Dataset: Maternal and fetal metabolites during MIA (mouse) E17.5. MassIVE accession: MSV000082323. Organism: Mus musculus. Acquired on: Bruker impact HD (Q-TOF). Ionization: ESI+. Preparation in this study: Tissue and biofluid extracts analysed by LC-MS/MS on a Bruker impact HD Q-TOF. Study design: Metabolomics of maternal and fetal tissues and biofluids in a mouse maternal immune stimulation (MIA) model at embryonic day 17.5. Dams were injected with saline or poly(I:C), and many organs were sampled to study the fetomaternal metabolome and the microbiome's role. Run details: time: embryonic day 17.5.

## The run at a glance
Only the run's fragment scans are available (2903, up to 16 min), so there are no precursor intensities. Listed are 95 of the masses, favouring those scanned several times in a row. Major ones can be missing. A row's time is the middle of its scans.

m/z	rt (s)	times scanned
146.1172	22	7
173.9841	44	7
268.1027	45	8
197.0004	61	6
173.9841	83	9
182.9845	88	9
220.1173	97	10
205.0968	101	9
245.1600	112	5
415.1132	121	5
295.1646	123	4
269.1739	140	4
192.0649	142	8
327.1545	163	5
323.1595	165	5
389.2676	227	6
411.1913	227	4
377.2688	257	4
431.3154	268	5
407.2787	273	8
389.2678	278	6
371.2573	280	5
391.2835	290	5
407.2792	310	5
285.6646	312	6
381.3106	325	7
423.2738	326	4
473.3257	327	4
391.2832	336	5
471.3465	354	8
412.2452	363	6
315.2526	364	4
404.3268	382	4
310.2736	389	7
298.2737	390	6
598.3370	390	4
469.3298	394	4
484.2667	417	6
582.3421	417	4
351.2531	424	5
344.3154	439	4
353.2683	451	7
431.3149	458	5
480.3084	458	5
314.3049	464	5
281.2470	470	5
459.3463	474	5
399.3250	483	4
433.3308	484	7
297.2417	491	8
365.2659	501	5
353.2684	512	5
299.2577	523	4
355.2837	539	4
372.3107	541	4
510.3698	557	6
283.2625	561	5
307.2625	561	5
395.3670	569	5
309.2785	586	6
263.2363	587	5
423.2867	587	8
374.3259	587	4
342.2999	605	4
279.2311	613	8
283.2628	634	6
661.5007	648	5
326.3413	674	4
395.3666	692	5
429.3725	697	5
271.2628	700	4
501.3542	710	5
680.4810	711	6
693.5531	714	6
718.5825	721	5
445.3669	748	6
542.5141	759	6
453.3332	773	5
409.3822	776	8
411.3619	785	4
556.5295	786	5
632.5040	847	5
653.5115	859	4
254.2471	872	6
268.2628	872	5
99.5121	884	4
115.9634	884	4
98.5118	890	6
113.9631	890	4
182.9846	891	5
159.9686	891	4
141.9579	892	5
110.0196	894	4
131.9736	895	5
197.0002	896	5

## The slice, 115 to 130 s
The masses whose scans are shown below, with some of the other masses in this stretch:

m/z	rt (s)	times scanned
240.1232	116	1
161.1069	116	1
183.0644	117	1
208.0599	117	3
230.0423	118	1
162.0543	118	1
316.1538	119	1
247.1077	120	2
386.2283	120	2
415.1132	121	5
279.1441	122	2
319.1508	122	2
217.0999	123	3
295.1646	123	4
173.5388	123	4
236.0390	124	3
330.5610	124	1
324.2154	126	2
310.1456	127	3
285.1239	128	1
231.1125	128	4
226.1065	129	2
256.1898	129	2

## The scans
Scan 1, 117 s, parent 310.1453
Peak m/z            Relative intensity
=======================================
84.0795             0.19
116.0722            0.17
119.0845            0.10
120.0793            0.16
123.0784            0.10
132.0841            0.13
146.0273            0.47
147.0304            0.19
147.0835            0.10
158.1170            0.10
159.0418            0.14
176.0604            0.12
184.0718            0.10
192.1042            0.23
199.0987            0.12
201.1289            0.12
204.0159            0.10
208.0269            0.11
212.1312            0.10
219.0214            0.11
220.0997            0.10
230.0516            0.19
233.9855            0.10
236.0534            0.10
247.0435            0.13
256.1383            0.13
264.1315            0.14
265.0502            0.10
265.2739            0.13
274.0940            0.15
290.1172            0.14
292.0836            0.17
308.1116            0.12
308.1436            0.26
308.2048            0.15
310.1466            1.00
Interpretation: Fragments with one fitting formula: 158.1170 C8H16NO2+, 119.0845 C9H11+. No formula scored well. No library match.

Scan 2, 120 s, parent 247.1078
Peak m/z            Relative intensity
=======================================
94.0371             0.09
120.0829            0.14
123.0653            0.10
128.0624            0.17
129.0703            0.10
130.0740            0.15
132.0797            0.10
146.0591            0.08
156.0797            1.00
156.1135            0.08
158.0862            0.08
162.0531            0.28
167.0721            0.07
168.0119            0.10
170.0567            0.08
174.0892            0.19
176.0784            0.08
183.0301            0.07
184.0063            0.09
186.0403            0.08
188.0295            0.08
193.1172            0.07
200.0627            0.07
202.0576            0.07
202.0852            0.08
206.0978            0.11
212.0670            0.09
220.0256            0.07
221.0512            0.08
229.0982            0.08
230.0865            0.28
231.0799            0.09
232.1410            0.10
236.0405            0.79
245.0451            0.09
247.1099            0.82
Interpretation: Fragments with one fitting formula: 156.0797 C11H10N+, 132.0797 C9H10N+. No formula scored well. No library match.

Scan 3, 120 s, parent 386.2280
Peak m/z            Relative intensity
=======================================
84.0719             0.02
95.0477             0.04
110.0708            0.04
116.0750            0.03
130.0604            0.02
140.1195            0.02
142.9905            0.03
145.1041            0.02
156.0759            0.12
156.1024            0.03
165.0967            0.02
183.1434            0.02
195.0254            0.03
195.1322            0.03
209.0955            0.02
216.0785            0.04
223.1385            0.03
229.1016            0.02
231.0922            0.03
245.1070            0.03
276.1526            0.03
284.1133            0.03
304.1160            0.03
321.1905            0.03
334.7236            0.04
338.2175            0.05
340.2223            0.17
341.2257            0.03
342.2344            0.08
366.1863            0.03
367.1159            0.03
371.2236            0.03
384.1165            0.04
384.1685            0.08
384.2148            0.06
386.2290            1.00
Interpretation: Mass differences fit CH2O2 to 340.2223. Fragments with one fitting formula: 156.0759 C6H10N3O2+, 110.0708 C5H8N3+. Often a marker: 110.0708 (histidine immonium); isomers are possible. No formula scored well. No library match.

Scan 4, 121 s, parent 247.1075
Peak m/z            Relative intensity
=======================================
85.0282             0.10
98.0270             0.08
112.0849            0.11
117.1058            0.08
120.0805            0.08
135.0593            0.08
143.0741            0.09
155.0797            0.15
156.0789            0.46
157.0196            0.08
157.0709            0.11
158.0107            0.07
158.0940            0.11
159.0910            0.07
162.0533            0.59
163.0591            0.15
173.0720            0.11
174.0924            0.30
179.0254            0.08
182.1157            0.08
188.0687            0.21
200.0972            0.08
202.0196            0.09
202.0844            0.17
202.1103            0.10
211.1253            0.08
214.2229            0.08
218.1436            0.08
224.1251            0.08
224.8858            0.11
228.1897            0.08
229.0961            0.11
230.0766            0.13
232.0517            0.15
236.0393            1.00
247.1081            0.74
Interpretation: Ion formula probably C13H15N2O3+.

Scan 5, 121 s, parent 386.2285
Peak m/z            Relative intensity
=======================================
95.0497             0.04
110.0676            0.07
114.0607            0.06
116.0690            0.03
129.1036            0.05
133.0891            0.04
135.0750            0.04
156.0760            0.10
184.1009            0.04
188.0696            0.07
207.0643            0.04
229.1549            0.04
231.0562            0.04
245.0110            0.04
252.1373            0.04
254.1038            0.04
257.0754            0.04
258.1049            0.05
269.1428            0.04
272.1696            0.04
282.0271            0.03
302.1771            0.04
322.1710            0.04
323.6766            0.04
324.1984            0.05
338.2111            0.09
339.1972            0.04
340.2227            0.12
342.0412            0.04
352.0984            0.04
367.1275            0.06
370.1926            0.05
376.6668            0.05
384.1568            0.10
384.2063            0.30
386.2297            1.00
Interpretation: Mass differences fit CH2O2 to 340.2227. Fragments with one fitting formula: 156.0760 C6H10N3O2+. No formula scored well. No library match.

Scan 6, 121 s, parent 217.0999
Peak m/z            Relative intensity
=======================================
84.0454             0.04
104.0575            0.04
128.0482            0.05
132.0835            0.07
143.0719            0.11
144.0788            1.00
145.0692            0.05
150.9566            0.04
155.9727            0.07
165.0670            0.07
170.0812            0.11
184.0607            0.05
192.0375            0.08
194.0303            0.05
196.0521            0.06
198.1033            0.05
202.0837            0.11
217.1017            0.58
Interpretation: No formula scored well. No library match.

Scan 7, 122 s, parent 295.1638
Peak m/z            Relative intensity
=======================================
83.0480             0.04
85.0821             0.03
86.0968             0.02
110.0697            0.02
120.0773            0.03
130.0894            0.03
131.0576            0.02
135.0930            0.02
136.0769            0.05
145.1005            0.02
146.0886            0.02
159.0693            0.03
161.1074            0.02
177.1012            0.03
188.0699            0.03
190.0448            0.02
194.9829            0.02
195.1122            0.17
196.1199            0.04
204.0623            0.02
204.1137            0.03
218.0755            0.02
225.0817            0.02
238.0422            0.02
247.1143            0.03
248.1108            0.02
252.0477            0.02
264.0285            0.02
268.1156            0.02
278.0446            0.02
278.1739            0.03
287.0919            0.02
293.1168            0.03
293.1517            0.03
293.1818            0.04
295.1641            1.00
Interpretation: Ion formula probably C15H23N2O4+. This scan alone may not settle the call.

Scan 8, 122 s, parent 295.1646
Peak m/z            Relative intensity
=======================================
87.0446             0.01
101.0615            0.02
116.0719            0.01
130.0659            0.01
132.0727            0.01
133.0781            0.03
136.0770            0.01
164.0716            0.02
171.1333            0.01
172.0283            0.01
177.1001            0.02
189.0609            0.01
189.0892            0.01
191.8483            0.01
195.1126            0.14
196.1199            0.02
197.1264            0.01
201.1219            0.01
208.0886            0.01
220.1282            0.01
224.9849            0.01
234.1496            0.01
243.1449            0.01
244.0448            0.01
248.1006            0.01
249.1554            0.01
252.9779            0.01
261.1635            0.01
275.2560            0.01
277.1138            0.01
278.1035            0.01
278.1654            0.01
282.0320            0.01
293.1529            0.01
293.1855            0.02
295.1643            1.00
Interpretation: C15H23N2O4+; most likely C15H22N2O4 as [M+H]+. No structure assigned. Confidence 0.83.
Peak formulas, by exact mass:
- 295.1643: C15H23N2O4+ precursor
- 201.1219: C9H17N2O3+ loss of C6H6O
- 196.1199: C10H16N2O2+•
- 195.1126: C10H15N2O2+
- 87.0446: C4H7O2+

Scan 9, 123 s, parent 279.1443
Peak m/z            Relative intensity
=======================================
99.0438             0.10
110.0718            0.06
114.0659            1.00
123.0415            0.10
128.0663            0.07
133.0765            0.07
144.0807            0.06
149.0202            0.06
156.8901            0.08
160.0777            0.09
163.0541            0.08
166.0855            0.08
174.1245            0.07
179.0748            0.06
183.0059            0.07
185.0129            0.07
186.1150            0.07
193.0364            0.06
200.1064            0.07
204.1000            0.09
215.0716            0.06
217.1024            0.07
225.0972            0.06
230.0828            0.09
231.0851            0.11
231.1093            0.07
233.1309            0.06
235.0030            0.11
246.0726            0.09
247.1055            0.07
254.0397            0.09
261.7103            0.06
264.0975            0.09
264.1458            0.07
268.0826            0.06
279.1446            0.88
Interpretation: Fragments with one fitting formula: 144.0807 C10H10N+, 99.0438 C5H7O2+. No formula scored well. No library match.

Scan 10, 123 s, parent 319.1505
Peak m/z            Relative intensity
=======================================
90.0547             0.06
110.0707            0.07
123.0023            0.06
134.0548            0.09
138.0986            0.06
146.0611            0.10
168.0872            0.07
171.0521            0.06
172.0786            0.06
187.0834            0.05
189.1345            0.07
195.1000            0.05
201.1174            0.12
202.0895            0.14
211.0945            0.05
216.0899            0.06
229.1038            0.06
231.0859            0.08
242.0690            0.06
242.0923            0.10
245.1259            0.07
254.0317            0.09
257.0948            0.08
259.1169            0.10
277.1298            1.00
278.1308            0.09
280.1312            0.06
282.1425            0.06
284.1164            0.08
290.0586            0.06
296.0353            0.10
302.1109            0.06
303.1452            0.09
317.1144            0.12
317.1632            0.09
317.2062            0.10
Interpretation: Fragments with one fitting formula: 110.0707 C5H8N3+, 90.0547 C3H8NO2+. No formula scored well. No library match.

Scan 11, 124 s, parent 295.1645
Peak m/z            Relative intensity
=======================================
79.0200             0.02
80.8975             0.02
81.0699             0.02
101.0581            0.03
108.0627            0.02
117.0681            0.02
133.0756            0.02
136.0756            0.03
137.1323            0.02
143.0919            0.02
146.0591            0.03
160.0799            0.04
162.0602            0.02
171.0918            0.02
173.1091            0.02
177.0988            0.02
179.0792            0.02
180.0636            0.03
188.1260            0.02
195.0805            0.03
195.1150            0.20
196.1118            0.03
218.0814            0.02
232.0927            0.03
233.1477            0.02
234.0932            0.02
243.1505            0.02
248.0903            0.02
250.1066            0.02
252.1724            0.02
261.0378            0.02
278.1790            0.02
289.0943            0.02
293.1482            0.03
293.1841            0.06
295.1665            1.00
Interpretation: Fragments with one fitting formula: 143.0919 C5H11N4O+, 137.1323 C10H17+, 136.0756 C8H10NO+, 133.0756 C8H9N2+, 81.0699 C6H9+. Often a marker: 136.0756 (tyrosine immonium); isomers are possible. No formula scored well. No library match.

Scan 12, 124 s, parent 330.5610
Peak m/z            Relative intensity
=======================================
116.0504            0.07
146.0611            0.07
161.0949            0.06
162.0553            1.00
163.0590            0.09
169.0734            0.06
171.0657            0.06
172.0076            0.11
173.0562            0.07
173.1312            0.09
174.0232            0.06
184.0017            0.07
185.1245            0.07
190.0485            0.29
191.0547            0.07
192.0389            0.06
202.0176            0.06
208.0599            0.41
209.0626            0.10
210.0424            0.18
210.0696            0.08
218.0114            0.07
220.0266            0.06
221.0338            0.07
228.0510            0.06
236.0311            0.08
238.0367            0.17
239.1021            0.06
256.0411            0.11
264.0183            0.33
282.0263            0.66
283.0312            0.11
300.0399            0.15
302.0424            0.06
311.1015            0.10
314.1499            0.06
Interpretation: No formula scored well. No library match.

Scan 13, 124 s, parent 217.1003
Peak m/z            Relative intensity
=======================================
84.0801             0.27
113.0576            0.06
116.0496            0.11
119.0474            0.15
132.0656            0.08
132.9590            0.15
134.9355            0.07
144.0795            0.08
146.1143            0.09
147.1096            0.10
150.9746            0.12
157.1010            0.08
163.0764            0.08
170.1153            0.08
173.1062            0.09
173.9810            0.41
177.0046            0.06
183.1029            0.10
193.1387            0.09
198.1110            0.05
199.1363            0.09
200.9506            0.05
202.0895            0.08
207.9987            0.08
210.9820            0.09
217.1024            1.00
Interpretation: Fragments with one fitting formula: 84.0801 C5H10N+. Often a marker: 84.0801 (lysine or pipecolate immonium); isomers are possible. No formula scored well. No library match.

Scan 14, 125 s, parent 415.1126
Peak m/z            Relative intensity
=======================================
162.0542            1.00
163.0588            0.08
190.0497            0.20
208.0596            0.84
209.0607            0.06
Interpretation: Ion formula C20H19N2O8+; adduct and structure open. Confidence 0.98.
Peak formulas, by exact mass:
- 208.0596: C10H10NO4+
- 190.0497: C10H8NO3+
- 162.0542: C9H8NO2+

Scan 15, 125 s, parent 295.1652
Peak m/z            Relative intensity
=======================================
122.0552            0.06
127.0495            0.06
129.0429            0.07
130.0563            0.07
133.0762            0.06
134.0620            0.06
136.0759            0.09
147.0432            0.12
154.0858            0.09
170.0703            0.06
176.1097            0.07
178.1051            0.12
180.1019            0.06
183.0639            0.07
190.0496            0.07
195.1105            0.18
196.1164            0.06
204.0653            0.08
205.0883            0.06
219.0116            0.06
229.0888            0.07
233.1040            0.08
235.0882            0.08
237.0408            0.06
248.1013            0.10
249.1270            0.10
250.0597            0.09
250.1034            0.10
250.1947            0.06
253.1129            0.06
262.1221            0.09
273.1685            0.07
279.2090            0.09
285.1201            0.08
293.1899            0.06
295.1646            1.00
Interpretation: Ion formula probably C15H23N2O4+. This scan alone may not settle the call.

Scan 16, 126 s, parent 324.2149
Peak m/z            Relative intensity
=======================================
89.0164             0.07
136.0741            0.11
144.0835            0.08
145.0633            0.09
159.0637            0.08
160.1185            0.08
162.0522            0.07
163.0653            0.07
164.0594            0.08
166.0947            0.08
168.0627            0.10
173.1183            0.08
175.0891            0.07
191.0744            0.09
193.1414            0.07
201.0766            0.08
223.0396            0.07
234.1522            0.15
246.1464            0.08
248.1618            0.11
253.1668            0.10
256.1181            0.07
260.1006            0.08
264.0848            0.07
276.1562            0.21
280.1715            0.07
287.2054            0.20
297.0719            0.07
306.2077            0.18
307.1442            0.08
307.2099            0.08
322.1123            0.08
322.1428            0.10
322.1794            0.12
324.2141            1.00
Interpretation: Ion formula probably C18H30NO4+. This scan alone may not settle the call.

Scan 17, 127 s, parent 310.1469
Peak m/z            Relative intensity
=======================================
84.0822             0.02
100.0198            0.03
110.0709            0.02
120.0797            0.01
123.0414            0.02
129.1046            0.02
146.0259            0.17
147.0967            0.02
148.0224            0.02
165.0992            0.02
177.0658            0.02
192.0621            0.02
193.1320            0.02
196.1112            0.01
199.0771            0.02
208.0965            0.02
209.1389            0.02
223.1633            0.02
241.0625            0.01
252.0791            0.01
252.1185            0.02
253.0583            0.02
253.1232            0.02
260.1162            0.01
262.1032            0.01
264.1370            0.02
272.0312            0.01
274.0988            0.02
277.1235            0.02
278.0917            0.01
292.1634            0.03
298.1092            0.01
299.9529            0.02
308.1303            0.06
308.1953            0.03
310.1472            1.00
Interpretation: Fragments with one fitting formula: 120.0797 C8H10N+, 110.0709 C5H8N3+. No formula scored well. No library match.

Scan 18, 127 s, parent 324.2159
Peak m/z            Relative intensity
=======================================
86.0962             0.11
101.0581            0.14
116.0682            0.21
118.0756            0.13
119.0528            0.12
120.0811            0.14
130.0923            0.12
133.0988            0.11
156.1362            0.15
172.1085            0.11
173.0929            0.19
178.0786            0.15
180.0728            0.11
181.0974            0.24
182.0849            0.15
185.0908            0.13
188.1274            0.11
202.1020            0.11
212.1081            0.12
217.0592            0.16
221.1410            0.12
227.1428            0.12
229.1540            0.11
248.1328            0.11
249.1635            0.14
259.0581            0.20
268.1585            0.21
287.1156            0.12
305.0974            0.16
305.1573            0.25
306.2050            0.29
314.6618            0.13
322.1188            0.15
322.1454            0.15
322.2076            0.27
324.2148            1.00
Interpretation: Ion formula probably C18H30NO4+. Much of the strong signal is not assigned to this ion.

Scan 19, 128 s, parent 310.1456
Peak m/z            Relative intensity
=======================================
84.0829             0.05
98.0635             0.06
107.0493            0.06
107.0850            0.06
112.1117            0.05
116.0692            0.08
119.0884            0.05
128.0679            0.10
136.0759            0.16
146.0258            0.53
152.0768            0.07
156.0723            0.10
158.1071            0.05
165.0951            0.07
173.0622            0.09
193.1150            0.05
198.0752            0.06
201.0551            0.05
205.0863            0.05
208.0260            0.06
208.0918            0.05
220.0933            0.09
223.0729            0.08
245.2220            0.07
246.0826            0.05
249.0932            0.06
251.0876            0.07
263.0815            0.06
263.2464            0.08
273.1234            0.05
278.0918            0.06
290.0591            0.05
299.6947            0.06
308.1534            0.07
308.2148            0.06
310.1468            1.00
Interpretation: Fragments with one fitting formula: 136.0759 C8H10NO+, 112.1117 C7H14N+, 107.0850 C8H11+, 107.0493 C7H7O+. Often a marker: 136.0759 (tyrosine immonium); isomers are possible. No formula scored well. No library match.

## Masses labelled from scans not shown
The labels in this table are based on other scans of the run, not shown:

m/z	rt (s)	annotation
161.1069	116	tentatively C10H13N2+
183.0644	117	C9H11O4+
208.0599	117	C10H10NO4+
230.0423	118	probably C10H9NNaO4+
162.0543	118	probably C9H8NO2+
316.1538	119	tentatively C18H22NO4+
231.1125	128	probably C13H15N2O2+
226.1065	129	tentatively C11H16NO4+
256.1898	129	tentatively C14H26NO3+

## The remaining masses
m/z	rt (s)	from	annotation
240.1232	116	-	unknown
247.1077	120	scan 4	tentatively C13H15N2O3+
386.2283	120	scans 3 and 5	unknown
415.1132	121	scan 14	C20H19N2O8+
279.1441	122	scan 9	unknown
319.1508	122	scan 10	unknown
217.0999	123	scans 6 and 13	unknown
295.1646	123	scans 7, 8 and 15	probably C15H22N2O4 [M+H]+
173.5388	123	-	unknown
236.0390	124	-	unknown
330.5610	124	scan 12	unknown
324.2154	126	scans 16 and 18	tentatively C18H30NO4+
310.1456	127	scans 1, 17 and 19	unknown
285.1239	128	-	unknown